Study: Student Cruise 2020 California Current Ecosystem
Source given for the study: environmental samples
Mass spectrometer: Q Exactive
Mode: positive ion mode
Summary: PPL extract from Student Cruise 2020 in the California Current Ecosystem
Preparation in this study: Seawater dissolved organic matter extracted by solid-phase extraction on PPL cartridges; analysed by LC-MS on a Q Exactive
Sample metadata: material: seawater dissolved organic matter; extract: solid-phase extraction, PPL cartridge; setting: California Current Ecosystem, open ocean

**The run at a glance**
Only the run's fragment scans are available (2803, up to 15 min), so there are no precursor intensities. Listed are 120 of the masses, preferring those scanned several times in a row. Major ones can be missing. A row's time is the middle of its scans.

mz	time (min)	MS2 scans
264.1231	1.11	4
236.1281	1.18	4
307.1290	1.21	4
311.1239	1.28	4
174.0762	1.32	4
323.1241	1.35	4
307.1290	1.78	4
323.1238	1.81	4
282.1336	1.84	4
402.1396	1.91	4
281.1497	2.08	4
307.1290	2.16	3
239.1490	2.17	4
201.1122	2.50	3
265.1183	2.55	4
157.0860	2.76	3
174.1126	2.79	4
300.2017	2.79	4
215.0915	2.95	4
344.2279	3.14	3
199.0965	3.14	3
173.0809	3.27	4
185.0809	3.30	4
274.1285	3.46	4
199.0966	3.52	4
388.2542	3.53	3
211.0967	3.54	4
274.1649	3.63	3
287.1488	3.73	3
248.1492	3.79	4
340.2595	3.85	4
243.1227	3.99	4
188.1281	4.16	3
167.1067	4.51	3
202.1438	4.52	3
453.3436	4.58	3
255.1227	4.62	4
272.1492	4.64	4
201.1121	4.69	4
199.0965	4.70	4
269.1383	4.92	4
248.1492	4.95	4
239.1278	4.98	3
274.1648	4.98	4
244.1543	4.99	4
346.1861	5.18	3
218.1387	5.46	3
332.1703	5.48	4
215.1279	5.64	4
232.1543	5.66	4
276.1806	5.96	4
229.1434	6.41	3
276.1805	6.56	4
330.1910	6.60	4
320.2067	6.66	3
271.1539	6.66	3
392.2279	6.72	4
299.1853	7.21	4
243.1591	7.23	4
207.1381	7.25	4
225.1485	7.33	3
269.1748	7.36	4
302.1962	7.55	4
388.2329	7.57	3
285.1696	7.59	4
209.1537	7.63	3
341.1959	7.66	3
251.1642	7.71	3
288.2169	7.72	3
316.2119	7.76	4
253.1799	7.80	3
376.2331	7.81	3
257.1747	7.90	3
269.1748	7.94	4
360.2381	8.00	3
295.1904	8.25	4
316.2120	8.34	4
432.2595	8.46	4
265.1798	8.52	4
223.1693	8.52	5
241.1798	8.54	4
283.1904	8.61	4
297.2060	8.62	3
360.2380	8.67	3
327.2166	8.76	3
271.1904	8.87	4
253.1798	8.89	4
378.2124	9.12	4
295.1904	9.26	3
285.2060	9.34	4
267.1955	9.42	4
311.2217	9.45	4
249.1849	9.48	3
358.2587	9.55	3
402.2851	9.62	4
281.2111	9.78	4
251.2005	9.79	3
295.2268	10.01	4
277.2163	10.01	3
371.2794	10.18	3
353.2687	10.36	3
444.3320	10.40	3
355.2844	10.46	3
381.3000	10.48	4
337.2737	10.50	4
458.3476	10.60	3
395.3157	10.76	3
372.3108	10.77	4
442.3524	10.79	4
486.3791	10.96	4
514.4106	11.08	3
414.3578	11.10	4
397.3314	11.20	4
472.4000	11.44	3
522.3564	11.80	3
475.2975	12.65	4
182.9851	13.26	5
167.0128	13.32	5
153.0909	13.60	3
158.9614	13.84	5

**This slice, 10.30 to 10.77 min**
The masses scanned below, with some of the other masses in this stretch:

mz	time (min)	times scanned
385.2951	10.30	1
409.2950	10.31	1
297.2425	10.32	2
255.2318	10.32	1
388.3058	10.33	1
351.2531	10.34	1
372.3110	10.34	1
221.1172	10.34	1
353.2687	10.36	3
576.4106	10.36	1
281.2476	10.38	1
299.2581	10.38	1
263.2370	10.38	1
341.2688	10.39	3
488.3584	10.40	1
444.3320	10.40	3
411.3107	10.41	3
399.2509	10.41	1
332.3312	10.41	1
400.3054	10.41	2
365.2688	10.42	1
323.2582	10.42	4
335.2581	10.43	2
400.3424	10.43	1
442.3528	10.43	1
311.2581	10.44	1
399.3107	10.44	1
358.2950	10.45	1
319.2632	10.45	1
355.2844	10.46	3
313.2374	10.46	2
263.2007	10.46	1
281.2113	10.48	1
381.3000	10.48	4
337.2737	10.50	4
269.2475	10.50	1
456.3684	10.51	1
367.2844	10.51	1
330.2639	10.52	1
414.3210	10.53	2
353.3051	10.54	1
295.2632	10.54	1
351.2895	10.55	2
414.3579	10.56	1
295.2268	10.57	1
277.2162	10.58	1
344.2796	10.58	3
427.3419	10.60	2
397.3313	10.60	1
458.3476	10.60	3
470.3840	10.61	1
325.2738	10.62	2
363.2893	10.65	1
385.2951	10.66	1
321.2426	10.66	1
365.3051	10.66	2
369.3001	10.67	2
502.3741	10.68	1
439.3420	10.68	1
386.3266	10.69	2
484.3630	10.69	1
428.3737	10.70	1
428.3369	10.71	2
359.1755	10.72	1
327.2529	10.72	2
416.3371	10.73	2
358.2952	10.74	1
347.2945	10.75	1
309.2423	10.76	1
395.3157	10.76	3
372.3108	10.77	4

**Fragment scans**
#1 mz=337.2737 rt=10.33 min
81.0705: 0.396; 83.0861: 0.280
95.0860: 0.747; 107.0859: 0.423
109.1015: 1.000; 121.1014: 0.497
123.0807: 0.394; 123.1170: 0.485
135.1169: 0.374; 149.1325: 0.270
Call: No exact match. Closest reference: MG 16:1 ([M+H-H2O]+ 311.2581), shifted by +26.0157 (+C2H2). That gives C21H37O3+. Reads as C2H2 more (two carbons and a double bond). The formula is firmer than the structure.

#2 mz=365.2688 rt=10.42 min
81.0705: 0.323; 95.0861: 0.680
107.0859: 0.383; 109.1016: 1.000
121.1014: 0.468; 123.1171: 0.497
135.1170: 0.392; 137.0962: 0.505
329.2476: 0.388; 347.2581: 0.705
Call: Level 3: related to the [M+H-2H2O]+ ion of bempedoic acid, CC(C)(CCCCCC(O)CCCCCC(C)(C)C(=O)O)C(=O)O, with +C3H4O (+56.0262 Da). That gives C22H37O4+. Treat the relationship as a lead only.

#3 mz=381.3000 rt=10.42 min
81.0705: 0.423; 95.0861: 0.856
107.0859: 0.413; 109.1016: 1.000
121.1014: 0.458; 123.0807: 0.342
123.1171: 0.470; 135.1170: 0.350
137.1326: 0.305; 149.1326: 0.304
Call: Composition C23H41O4+; not identified further. (p = 1.00)

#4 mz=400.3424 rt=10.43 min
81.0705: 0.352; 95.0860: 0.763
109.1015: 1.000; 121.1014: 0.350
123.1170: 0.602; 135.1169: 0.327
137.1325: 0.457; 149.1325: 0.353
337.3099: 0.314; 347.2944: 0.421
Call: Ion C23H46NO4+, likely [M+NH4]+ of C23H42O4; structure open. (p = 0.95)

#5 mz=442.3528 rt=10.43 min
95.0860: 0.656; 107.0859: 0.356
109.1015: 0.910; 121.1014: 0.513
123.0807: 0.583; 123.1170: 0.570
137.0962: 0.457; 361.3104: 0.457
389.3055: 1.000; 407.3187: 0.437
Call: Composition C25H48NO5+; not identified further. (p = 0.97)

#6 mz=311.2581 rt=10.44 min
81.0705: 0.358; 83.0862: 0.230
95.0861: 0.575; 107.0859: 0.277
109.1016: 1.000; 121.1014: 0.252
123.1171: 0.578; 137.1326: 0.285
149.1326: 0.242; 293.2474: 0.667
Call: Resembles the [M+H]+ spectrum of FA 20:2 (m/z 309.2788); the precursor differs by +O -CH2. Ion C19H35O3+, neutral C19H34O3. The formula is firmer than the structure.

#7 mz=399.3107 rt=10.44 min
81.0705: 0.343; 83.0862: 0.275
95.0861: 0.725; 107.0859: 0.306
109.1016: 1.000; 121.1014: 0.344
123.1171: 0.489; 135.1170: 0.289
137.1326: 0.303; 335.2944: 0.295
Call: Ion C23H43O5+, likely [M+H]+ of C23H42O5; structure open. (p = 0.92)

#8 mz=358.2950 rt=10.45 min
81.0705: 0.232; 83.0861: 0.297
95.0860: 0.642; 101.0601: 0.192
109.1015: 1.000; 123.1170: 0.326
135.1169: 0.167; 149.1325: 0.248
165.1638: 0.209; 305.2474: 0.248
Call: Ion C20H40NO4+, likely [M+NH4]+ of C20H36O4; structure open. (p = 0.92)

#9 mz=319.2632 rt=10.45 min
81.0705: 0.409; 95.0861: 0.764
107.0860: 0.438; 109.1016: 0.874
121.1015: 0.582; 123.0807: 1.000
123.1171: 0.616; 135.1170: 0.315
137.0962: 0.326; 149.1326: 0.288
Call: Composition C21H35O2+; not identified further. (p = 1.00)

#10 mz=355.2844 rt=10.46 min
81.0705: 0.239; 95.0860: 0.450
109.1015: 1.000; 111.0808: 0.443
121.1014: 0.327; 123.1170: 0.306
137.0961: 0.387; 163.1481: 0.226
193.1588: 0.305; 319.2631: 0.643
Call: Composition C21H39O4+; not identified further. (p = 1.00)

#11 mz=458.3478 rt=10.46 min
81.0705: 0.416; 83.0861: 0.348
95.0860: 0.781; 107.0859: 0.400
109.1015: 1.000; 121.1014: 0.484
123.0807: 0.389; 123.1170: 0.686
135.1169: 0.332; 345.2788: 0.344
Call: Ion C25H48NO6+, likely [M+NH4]+ of C25H44O6; structure open. (p = 0.97)

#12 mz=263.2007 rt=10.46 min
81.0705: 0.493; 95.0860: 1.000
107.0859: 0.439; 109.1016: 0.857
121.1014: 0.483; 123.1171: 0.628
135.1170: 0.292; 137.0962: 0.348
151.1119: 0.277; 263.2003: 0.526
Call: Composition C17H27O2+; not identified further. (p = 0.99)

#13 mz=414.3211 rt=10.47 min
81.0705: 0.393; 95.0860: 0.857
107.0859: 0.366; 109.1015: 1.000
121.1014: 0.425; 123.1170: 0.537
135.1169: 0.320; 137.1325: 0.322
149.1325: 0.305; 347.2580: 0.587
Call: Ion C23H44NO5+, likely [M+NH4]+ of C23H40O5; structure open. (p = 0.99)

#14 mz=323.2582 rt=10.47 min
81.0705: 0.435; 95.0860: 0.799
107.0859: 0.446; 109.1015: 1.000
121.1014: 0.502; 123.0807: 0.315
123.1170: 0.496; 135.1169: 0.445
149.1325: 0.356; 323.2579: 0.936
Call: Elutes with scan 8, and together they fit one molecule, C20H36O4, as [M+NH4]+ there and [M+H-H2O]+ here. That would make the ion C20H35O3+.

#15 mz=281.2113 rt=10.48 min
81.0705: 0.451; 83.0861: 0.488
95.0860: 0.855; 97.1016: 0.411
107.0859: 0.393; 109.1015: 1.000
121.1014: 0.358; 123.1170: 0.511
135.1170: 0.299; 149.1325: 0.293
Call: Composition C17H29O3+; not identified further. (p = 0.99)

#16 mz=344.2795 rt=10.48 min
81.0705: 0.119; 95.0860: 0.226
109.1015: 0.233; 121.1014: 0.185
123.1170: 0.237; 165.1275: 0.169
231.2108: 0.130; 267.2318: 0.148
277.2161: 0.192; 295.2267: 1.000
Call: Ion C19H38NO4+, likely [M+NH4]+ of C19H34O4; structure open. (p = 0.98)

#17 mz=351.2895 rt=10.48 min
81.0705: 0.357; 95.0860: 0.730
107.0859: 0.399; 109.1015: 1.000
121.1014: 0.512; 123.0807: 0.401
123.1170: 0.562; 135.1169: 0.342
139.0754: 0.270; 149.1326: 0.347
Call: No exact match. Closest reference: FA 18:2;O ([M+H]+ 297.2424), shifted by +54.0470 (+C4H6). Formula C22H38O3, [M+H]+. The link is tentative.

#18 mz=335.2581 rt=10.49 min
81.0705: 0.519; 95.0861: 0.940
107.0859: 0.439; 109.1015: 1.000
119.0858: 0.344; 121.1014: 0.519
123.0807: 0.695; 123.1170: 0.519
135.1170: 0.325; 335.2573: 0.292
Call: Composition C21H35O3+; not identified further. (p = 0.98)

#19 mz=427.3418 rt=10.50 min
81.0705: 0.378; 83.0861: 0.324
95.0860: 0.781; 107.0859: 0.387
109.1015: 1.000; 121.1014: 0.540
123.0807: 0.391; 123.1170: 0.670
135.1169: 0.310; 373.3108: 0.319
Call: Ion C25H47O5+, likely [M+H]+ of C25H46O5; structure open. (p = 0.87)

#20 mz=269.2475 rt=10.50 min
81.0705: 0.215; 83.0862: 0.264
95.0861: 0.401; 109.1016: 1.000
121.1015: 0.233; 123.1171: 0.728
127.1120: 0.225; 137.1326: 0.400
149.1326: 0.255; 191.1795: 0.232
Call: Ion C17H33O2+, likely [M+H]+ of C17H32O2; structure open. (p = 0.83)

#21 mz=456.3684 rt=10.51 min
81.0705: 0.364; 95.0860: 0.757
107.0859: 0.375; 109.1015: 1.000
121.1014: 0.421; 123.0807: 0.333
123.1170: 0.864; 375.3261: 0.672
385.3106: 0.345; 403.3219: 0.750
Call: Composition C26H50NO5+; not identified further. (p = 1.00)

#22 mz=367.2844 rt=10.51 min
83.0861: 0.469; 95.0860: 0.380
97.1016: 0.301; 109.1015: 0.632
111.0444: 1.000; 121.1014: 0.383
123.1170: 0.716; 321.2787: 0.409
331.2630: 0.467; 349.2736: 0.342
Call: Composition C22H39O4+; not identified further. (p = 0.99)

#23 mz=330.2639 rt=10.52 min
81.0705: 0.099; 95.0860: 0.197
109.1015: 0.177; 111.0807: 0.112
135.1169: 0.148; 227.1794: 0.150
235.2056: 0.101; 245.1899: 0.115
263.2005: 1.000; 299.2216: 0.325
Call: Ion C18H36NO4+, likely [M+NH4]+ of C18H32O4; structure open. (p = 0.96)

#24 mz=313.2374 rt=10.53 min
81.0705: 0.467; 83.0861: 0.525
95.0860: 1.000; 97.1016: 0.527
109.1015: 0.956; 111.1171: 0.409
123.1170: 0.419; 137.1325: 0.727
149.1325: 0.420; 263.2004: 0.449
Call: Appears at about the same time as scan 23, and the two masses fit one molecule, C18H32O4, as [M+NH4]+ there and [M+H]+ here. So this ion is probably C18H33O4+.

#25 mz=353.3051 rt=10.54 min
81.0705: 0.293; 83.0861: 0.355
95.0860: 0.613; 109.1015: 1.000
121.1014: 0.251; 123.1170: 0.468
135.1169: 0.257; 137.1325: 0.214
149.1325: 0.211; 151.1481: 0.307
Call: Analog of FA 20:2; mass difference +44.0262, +C2H4O. Formula C22H40O3, [M+H]+. The scaffold is a hypothesis.

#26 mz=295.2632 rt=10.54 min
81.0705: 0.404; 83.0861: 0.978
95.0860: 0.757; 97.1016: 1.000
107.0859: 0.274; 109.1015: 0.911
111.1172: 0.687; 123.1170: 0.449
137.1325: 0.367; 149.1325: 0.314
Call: Composition C19H35O2+; not identified further. (p = 1.00)

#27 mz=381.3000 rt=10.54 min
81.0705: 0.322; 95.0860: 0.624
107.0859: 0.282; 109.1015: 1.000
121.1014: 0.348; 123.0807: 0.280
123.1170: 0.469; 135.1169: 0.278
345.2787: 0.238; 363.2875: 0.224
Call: Elutes with scan 7, and together they fit one molecule, C23H42O5, as [M+H]+ there and [M+H-H2O]+ here. The ion is then C23H41O4+.

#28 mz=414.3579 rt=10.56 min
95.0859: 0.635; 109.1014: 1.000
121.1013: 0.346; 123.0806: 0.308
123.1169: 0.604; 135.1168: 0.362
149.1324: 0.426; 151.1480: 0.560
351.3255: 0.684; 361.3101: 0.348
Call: Ion C24H48NO4+, likely [M+NH4]+ of C24H44O4; structure open. (p = 0.99)

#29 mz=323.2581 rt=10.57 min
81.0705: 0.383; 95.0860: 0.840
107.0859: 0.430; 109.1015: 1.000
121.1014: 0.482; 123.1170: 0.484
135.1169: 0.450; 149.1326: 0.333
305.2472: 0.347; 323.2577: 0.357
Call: Appears at about the same time as scan 8, and the two masses fit one molecule, C20H36O4, as [M+NH4]+ there and [M+H-H2O]+ here. So this ion is probably C20H35O3+.

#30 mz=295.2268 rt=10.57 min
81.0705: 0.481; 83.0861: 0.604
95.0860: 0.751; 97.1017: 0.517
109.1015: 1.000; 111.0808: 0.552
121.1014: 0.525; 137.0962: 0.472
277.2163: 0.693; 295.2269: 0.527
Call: Appears at about the same time as scan 23, and together they fit one molecule, C18H32O4, as [M+NH4]+ there and [M+H-H2O]+ here. That would make the ion C18H31O3+.

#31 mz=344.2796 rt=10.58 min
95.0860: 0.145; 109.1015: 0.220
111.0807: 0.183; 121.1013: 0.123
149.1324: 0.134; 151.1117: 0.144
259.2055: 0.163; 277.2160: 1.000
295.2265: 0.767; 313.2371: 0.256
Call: Ion C19H38NO4+, likely [M+NH4]+ of C19H34O4; structure open. (p = 0.95)

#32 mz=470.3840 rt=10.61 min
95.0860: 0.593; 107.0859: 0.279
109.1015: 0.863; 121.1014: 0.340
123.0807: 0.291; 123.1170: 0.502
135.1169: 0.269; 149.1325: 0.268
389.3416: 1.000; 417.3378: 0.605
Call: Composition C27H52NO5+; not identified further. (p = 0.99)

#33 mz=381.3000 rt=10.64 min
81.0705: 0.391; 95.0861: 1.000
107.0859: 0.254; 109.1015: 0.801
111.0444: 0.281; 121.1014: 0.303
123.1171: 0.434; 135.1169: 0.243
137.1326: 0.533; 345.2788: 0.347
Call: This mass peaks at the same time as that of scan 7, and the two masses fit one molecule, C23H42O5, as [M+H]+ there and [M+H-H2O]+ here. So this ion is probably C23H41O4+.

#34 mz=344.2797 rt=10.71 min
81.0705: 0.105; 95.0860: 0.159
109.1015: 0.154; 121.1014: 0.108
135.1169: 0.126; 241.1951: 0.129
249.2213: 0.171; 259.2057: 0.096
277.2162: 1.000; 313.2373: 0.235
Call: Composition C19H38NO4+; not identified further. (p = 1.00)

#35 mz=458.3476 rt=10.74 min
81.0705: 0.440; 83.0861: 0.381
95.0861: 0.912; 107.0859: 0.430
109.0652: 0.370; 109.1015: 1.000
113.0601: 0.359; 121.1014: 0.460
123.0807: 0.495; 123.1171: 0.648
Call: Ion C25H48NO6+, likely [M+NH4]+ of C25H44O6; structure open. (p = 0.98)

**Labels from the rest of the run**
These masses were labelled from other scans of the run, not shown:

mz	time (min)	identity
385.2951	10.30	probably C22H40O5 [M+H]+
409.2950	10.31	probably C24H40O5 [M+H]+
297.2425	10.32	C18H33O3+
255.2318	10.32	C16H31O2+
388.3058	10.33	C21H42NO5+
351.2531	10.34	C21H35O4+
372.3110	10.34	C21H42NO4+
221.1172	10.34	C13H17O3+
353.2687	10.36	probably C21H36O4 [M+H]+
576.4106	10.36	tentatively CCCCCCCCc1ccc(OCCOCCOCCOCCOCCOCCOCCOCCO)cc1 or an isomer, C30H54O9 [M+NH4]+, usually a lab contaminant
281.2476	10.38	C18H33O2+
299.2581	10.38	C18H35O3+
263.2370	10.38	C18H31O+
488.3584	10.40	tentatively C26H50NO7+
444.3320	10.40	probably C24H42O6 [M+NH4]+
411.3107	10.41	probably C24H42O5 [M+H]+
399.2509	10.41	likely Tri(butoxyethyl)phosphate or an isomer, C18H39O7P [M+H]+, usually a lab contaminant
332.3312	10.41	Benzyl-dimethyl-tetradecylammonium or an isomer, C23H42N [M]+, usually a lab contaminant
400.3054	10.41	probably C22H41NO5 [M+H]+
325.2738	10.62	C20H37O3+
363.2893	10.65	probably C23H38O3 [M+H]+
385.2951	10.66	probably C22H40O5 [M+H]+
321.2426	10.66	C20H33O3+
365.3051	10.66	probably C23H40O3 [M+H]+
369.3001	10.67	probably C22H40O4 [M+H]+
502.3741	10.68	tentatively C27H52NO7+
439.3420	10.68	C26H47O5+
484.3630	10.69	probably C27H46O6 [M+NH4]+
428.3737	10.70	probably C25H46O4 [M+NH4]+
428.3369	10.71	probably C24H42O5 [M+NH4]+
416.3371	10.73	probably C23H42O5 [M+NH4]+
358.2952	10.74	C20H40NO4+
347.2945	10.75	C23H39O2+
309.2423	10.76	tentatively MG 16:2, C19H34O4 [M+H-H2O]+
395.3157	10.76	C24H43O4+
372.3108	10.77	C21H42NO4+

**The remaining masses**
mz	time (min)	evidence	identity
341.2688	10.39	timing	probably [M+H]+ of the molecule that gives 358.2950 (C20H36O4)
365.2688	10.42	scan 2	C22H37O4+
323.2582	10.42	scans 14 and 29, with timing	probably [M+H-H2O]+ of the molecule that gives 358.2950 (C20H36O4)
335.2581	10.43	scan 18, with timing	probably [M+H-H2O]+ of the molecule that gives 353.2687 (C21H36O4)
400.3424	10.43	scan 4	probably C23H42O4 [M+NH4]+
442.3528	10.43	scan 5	C25H48NO5+
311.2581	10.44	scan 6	probably C19H34O3 [M+H]+
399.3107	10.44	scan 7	probably C23H42O5 [M+H]+
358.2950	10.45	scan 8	probably C20H36O4 [M+NH4]+
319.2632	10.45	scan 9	C21H35O2+
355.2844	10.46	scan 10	C21H39O4+
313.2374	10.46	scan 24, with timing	probably [M+H]+ of the molecule that gives 330.2639 (C18H32O4)
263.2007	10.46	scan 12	C17H27O2+
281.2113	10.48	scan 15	C17H29O3+
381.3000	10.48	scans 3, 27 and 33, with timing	probably [M+H-H2O]+ of the molecule that gives 399.3107 (C23H42O5)
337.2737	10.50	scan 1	C21H37O3+
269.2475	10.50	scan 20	probably C17H32O2 [M+H]+
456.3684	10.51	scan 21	C26H50NO5+
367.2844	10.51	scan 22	C22H39O4+
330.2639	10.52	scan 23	probably C18H32O4 [M+NH4]+
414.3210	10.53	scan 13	probably C23H40O5 [M+NH4]+
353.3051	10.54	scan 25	probably C22H40O3 [M+H]+
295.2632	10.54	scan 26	C19H35O2+
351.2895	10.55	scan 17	probably C22H38O3 [M+H]+
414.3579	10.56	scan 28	probably C24H44O4 [M+NH4]+
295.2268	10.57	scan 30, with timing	probably [M+H-H2O]+ of the molecule that gives 330.2639 (C18H32O4)
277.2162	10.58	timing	probably [M+H-2H2O]+ of the molecule that gives 330.2639 (C18H32O4)
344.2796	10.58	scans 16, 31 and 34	probably C19H34O4 [M+NH4]+
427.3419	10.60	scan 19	probably C25H46O5 [M+H]+
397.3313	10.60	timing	probably [M+H]+ of the molecule that gives 414.3579 (C24H44O4)
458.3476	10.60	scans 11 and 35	probably C25H44O6 [M+NH4]+
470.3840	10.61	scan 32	C27H52NO5+
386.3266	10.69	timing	probably [M+NH4]+ of the molecule that gives 369.3001 (C22H40O4)
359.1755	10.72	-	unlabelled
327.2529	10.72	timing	probably [M+H]+ of the molecule that gives 309.2423 (tentatively MG 16:2)

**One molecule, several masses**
- At 10.36 min, 2 masses probably come from one molecule, C21H36O4: 353.2687 [M+H]+ and 335.2581 [M+H-H2O]+.
- At 10.44 min, 2 masses probably come from one molecule, C23H42O5: 399.3107 [M+H]+ and 381.3000 [M+H-H2O]+.
- At 10.45 min, 3 masses probably come from one molecule, C20H36O4: 358.2950 [M+NH4]+, 341.2688 [M+H]+ and 323.2582 [M+H-H2O]+.
- At 10.52 min, 4 masses probably come from one molecule, C18H32O4: 330.2639 [M+NH4]+, 313.2374 [M+H]+, 295.2268 [M+H-H2O]+ and 277.2162 [M+H-2H2O]+.
- At 10.56 min, 2 masses probably come from one molecule, C24H44O4: 414.3579 [M+NH4]+ and 397.3313 [M+H]+.
- At 10.67 min, 2 masses probably come from one molecule, C22H40O4: 369.3001 [M+H]+ and 386.3266 [M+NH4]+.
- At 10.76 min, 2 masses probably come from one molecule, tentatively MG 16:2 (C19H34O4): 309.2423 [M+H-H2O]+ and 327.2529 [M+H]+.